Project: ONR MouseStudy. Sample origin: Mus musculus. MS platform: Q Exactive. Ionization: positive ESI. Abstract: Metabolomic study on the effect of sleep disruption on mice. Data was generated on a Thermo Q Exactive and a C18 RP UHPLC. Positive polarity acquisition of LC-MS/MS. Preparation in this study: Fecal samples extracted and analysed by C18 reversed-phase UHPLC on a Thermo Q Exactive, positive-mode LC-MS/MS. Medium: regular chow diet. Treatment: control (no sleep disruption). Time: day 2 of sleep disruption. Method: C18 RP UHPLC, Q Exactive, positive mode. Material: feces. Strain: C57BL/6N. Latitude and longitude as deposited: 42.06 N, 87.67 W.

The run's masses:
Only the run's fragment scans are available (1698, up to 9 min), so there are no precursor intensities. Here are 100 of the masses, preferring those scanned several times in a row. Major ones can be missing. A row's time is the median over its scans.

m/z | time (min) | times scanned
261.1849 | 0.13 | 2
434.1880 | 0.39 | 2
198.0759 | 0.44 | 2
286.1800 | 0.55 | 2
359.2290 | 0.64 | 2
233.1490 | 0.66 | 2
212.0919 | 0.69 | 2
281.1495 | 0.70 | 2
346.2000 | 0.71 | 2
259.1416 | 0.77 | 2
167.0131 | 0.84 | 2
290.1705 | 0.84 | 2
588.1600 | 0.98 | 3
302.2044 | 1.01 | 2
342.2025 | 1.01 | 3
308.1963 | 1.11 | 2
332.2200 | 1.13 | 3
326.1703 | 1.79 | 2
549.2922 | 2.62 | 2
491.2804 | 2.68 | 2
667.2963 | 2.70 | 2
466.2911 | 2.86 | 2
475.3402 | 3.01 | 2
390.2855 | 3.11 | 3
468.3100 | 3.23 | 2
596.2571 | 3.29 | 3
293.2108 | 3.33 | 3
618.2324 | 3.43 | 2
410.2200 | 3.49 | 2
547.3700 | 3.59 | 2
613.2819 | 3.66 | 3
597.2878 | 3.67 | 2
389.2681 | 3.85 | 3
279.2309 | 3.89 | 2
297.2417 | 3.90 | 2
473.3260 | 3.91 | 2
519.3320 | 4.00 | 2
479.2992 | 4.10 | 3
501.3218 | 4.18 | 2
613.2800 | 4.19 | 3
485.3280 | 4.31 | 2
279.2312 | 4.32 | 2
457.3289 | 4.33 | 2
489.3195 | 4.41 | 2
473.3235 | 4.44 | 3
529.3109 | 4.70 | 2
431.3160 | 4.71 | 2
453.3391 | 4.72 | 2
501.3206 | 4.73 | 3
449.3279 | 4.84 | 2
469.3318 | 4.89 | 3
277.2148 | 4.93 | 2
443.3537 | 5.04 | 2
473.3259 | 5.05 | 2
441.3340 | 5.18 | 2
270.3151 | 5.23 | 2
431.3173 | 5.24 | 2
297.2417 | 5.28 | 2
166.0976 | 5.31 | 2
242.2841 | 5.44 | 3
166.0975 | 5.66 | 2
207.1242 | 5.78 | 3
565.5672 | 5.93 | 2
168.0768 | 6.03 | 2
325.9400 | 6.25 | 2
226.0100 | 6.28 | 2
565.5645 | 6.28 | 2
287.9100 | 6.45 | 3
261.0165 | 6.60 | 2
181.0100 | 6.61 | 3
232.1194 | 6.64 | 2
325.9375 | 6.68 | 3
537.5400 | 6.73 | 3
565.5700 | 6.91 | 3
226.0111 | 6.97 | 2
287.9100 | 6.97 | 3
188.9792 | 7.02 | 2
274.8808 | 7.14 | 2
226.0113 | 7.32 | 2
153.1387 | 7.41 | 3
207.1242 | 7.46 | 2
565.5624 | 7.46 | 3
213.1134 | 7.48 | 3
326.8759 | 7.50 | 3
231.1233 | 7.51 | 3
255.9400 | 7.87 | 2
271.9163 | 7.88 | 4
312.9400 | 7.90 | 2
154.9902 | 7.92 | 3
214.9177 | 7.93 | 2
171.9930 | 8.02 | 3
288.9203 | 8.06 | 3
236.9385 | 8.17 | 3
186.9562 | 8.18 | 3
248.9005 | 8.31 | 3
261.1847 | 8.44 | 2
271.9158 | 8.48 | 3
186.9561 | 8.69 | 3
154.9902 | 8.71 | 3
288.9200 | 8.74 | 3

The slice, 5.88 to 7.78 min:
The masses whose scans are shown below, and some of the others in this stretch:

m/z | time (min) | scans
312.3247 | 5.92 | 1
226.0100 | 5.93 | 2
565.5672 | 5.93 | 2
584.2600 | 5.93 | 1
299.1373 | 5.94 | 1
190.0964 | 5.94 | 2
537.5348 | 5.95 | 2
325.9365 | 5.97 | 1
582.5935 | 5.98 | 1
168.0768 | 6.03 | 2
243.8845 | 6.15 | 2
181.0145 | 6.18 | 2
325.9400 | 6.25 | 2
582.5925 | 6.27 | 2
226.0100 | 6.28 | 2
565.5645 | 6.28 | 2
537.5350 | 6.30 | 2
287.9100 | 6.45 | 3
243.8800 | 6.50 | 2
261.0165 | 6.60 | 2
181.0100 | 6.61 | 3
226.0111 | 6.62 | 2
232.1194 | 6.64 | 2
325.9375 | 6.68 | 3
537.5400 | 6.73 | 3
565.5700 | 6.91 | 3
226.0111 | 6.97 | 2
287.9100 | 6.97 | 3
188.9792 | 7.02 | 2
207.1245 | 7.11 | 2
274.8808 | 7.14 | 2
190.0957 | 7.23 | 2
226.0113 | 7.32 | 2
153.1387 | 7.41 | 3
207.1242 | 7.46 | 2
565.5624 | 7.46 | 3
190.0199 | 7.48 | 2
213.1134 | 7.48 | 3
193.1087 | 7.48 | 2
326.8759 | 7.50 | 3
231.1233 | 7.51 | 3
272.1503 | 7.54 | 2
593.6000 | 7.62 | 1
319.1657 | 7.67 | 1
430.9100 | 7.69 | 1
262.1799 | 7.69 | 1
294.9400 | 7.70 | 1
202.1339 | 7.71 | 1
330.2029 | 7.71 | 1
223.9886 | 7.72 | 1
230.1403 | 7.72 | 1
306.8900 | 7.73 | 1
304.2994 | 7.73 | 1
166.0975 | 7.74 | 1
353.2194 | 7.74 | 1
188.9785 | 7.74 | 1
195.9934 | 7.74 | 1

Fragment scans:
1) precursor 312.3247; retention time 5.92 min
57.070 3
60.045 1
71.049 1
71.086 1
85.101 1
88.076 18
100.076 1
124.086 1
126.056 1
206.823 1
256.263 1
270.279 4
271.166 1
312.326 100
[M+H]+ of C20H41NO; a weak lead is N-hexadecylbutanamide, CCCCCCCCCCCCCCCCNC(=O)CCC or something close to it. Estimated probability 0.50.
Peak assignments: 57.070 C4H9+; 71.049 C4H7O+; 71.086 C5H11+; 85.101 C6H13+; 88.076 C4H10NO+; 100.076 C5H10NO+; 256.263 C16H34NO+ (loss of C4H8); 270.279 C17H36NO+ (loss of C3H6); 312.326 precursor
Chance of each structure for C20H41NO [M+H]+: N-hexadecylbutanamide, CCCCCCCCCCCCCCCCNC(=O)CCC, p=0.35; N-hexadecyl-2-methylpropanamide, CCCCCCCCCCCCCCCCNC(=O)C(C)C, p=0.04; none of these, p=0.61

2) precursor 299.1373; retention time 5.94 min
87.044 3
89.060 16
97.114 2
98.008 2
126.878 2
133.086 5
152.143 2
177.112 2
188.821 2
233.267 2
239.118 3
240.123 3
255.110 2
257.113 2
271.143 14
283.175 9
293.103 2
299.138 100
Likely formula C17H18N2O3 ([M+H]+, ion C17H19N2O3+). A better scan would help confirm this. Estimated probability 0.83.
Peak assignments: 87.044 C4H7O2+; 239.118 C15H15N2O+ (loss of C2H4O2); 271.143 C16H19N2O2+ (loss of CO); 299.138 precursor

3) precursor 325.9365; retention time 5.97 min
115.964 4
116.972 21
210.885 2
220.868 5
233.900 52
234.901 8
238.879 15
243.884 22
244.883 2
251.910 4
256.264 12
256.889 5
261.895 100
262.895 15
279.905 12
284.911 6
Likely inorganic or metal-containing ion. Estimated probability 0.80.

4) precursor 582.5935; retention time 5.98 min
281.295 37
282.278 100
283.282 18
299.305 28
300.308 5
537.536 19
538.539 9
[M+NH4]+ of C36H72N2O2; probably N-[2-(hexadecanoylamino)ethyl]octadecanamide, CCCCCCCCCCCCCCCCCC(=O)NCCNC(=O)CCCCCCCCCCCCCCC or a near isomer. Estimated probability 0.72.
Peak assignments: 281.295 C18H37N2+; 282.278 C18H36NO+; 299.305 C18H39N2O+; 537.536 C34H69N2O2+ (loss of C2H7N)

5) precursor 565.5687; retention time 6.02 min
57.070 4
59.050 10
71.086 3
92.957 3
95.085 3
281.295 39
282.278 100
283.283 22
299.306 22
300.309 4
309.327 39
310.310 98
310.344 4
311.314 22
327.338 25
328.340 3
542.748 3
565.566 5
Appears at about the same time as scan 4, and together they fit one molecule, C36H72N2O2, as [M+NH4]+ there and [M+H]+ here. [M+H]+ of C36H72N2O2; probably N-[2-(hexadecanoylamino)ethyl]octadecanamide, CCCCCCCCCCCCCCCCCC(=O)NCCNC(=O)CCCCCCCCCCCCCCC or a near isomer. Estimated probability 0.73. Likely class: Fatty Acyls.
Peak assignments: 59.050 C3H7O+; 281.295 C18H37N2+; 282.278 C18H36NO+; 299.306 C18H39N2O+; 309.327 C20H41N2+; 310.310 C20H40NO+; 327.338 C20H43N2O+; 565.566 precursor

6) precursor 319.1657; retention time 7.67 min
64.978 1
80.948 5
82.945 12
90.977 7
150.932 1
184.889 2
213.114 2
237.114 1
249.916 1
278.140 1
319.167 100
Best ion formula, uncertain: C18H19N6+. This ion alone may not settle the call.

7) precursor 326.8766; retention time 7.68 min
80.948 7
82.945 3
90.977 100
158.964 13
Likely inorganic or metal-containing ion. Estimated probability 0.80.

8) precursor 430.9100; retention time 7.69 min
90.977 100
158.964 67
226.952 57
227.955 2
Likely salt cluster ion. Estimated probability 0.80.

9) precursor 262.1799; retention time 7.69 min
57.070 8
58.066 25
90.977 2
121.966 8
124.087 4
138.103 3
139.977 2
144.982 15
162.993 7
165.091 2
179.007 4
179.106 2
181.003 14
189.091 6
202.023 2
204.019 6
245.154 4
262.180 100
Composition C16H24NO2+; not identified further. A better scan would help confirm this.

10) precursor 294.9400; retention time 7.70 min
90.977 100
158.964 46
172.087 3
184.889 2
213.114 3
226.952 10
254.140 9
Likely salt cluster ion. Estimated probability 0.80.

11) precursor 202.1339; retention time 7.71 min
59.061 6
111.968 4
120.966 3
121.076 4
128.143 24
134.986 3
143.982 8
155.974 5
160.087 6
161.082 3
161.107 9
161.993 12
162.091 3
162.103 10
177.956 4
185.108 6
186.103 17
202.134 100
Best ion formula, uncertain: C12H16N3+.

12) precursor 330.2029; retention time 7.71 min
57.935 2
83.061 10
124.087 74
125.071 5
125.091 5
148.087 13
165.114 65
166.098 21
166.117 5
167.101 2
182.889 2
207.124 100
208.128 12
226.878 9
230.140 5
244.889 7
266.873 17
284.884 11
Low-mass fragments fit 83.061 C4H7N2+. Tentative formulas, best first: C15H28N3O5+ 0.13. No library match.

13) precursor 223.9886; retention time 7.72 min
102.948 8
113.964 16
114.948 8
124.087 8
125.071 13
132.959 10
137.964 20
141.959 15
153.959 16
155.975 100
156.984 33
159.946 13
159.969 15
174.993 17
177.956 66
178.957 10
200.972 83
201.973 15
Likely inorganic or metal-containing ion. Estimated probability 0.80.

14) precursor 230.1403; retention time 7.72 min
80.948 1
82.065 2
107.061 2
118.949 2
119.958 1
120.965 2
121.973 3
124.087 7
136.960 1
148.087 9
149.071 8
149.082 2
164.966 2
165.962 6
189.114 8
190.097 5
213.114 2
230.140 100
Composition C12H16N5+; not identified further.

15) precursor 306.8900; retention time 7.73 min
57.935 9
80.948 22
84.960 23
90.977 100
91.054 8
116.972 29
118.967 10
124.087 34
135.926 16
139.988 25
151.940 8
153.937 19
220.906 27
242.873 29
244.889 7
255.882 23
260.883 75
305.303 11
Likely inorganic or metal-containing ion. Estimated probability 0.80.

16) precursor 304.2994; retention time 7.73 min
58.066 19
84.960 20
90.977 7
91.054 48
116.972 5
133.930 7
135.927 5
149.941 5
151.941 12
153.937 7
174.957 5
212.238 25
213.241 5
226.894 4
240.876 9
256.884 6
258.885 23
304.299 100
[M]+ of C21H38N; probably Benzododecinium, CCCCCCCCCCCC[N+](C)(C)Cc1ccccc1 or a near isomer.

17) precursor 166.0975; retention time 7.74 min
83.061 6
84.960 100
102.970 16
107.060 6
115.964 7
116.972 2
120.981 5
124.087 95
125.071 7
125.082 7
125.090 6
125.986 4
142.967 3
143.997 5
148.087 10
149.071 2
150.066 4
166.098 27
Best ion formula, uncertain: C8H12N3O+.

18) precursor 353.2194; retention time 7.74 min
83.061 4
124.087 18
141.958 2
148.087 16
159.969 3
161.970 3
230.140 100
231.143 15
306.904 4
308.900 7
Likely magnesium adduct ion: MgC13H35N3O4S+. Estimated probability 0.71.

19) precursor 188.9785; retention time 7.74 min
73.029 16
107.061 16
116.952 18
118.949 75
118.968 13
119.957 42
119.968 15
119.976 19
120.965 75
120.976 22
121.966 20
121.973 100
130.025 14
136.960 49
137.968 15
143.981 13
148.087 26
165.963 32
Likely inorganic or metal-containing ion. Estimated probability 0.80.

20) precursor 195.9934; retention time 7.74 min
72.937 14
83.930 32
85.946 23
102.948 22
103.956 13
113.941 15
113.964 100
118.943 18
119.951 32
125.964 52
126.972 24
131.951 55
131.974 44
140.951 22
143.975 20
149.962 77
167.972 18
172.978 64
Likely inorganic or metal-containing ion. Estimated probability 0.80.

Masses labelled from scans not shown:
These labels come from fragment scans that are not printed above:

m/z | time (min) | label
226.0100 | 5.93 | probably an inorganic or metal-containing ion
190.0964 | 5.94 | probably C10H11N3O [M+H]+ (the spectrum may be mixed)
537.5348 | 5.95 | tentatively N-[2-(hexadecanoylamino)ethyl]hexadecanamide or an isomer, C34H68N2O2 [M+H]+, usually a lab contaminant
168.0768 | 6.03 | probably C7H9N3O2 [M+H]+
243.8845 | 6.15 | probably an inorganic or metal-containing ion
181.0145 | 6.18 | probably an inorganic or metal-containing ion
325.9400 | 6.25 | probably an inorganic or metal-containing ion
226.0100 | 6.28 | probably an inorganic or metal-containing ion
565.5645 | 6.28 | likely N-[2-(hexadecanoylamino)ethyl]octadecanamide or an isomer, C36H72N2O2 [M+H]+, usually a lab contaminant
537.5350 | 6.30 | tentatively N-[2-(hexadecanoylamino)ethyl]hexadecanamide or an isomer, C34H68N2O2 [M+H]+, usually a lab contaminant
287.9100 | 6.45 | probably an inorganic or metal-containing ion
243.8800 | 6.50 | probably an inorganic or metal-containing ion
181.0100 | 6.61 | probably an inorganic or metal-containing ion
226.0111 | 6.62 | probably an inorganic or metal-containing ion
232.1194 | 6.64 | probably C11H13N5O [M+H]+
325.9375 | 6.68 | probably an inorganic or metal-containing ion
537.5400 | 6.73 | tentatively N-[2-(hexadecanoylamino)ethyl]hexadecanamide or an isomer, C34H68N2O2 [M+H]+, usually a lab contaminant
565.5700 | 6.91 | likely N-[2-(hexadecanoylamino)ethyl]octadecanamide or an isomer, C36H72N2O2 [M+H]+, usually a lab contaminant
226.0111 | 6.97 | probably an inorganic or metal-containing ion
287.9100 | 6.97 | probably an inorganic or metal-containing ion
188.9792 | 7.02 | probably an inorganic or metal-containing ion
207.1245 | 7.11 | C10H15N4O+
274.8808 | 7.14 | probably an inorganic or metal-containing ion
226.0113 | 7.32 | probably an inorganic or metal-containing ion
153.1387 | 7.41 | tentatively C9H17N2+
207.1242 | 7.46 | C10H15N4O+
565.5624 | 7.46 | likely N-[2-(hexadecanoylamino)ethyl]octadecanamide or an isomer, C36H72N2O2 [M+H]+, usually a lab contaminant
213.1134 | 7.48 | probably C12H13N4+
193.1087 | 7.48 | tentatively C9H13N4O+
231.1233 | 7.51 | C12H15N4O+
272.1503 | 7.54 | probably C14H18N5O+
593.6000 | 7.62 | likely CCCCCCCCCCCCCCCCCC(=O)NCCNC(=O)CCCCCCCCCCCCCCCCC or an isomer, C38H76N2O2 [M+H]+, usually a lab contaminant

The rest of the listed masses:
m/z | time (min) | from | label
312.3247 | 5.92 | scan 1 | tentatively N-hexadecylbutanamide or an isomer, C20H41NO [M+H]+, usually a lab contaminant
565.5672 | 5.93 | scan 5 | likely N-[2-(hexadecanoylamino)ethyl]octadecanamide or an isomer, C36H72N2O2 [M+H]+, usually a lab contaminant
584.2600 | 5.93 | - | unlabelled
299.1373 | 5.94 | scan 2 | probably C17H18N2O3 [M+H]+
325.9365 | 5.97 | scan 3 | probably an inorganic or metal-containing ion
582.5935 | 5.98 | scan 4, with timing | probably [M+NH4]+ of the molecule that gives 565.5672 (likely N-[2-(hexadecanoylamino)ethyl]octadecanamide or an isomer), usually a lab contaminant
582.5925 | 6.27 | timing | probably [M+NH4]+ of the molecule that gives 565.5645 (likely N-[2-(hexadecanoylamino)ethyl]octadecanamide or an isomer), usually a lab contaminant
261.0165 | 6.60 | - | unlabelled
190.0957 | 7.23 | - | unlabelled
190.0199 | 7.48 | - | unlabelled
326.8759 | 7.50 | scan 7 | probably an inorganic or metal-containing ion
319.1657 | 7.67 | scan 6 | tentatively C18H19N6+
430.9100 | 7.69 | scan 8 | probably a salt cluster ion
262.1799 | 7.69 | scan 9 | probably C16H24NO2+
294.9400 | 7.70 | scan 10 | probably a salt cluster ion
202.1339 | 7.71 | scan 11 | tentatively C12H16N3+
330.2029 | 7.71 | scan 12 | unlabelled
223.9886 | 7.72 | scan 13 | probably an inorganic or metal-containing ion
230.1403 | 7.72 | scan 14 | probably C12H16N5+
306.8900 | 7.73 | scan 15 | probably an inorganic or metal-containing ion
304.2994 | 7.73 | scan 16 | likely Benzododecinium or an isomer, C21H38N [M]+, usually a lab contaminant
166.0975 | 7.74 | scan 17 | tentatively C8H12N3O+
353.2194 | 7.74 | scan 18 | probably a magnesium adduct ion
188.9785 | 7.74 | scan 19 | probably an inorganic or metal-containing ion
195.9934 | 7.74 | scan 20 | probably an inorganic or metal-containing ion

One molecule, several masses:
- At 5.93 min, 2 masses probably come from one molecule, likely N-[2-(hexadecanoylamino)ethyl]octadecanamide or an isomer (C36H72N2O2), usually a lab contaminant: 565.5672 [M+H]+ and 582.5935 [M+NH4]+.
- At 6.28 min, 2 masses probably come from one molecule, likely N-[2-(hexadecanoylamino)ethyl]octadecanamide or an isomer (C36H72N2O2), usually a lab contaminant: 565.5645 [M+H]+ and 582.5925 [M+NH4]+.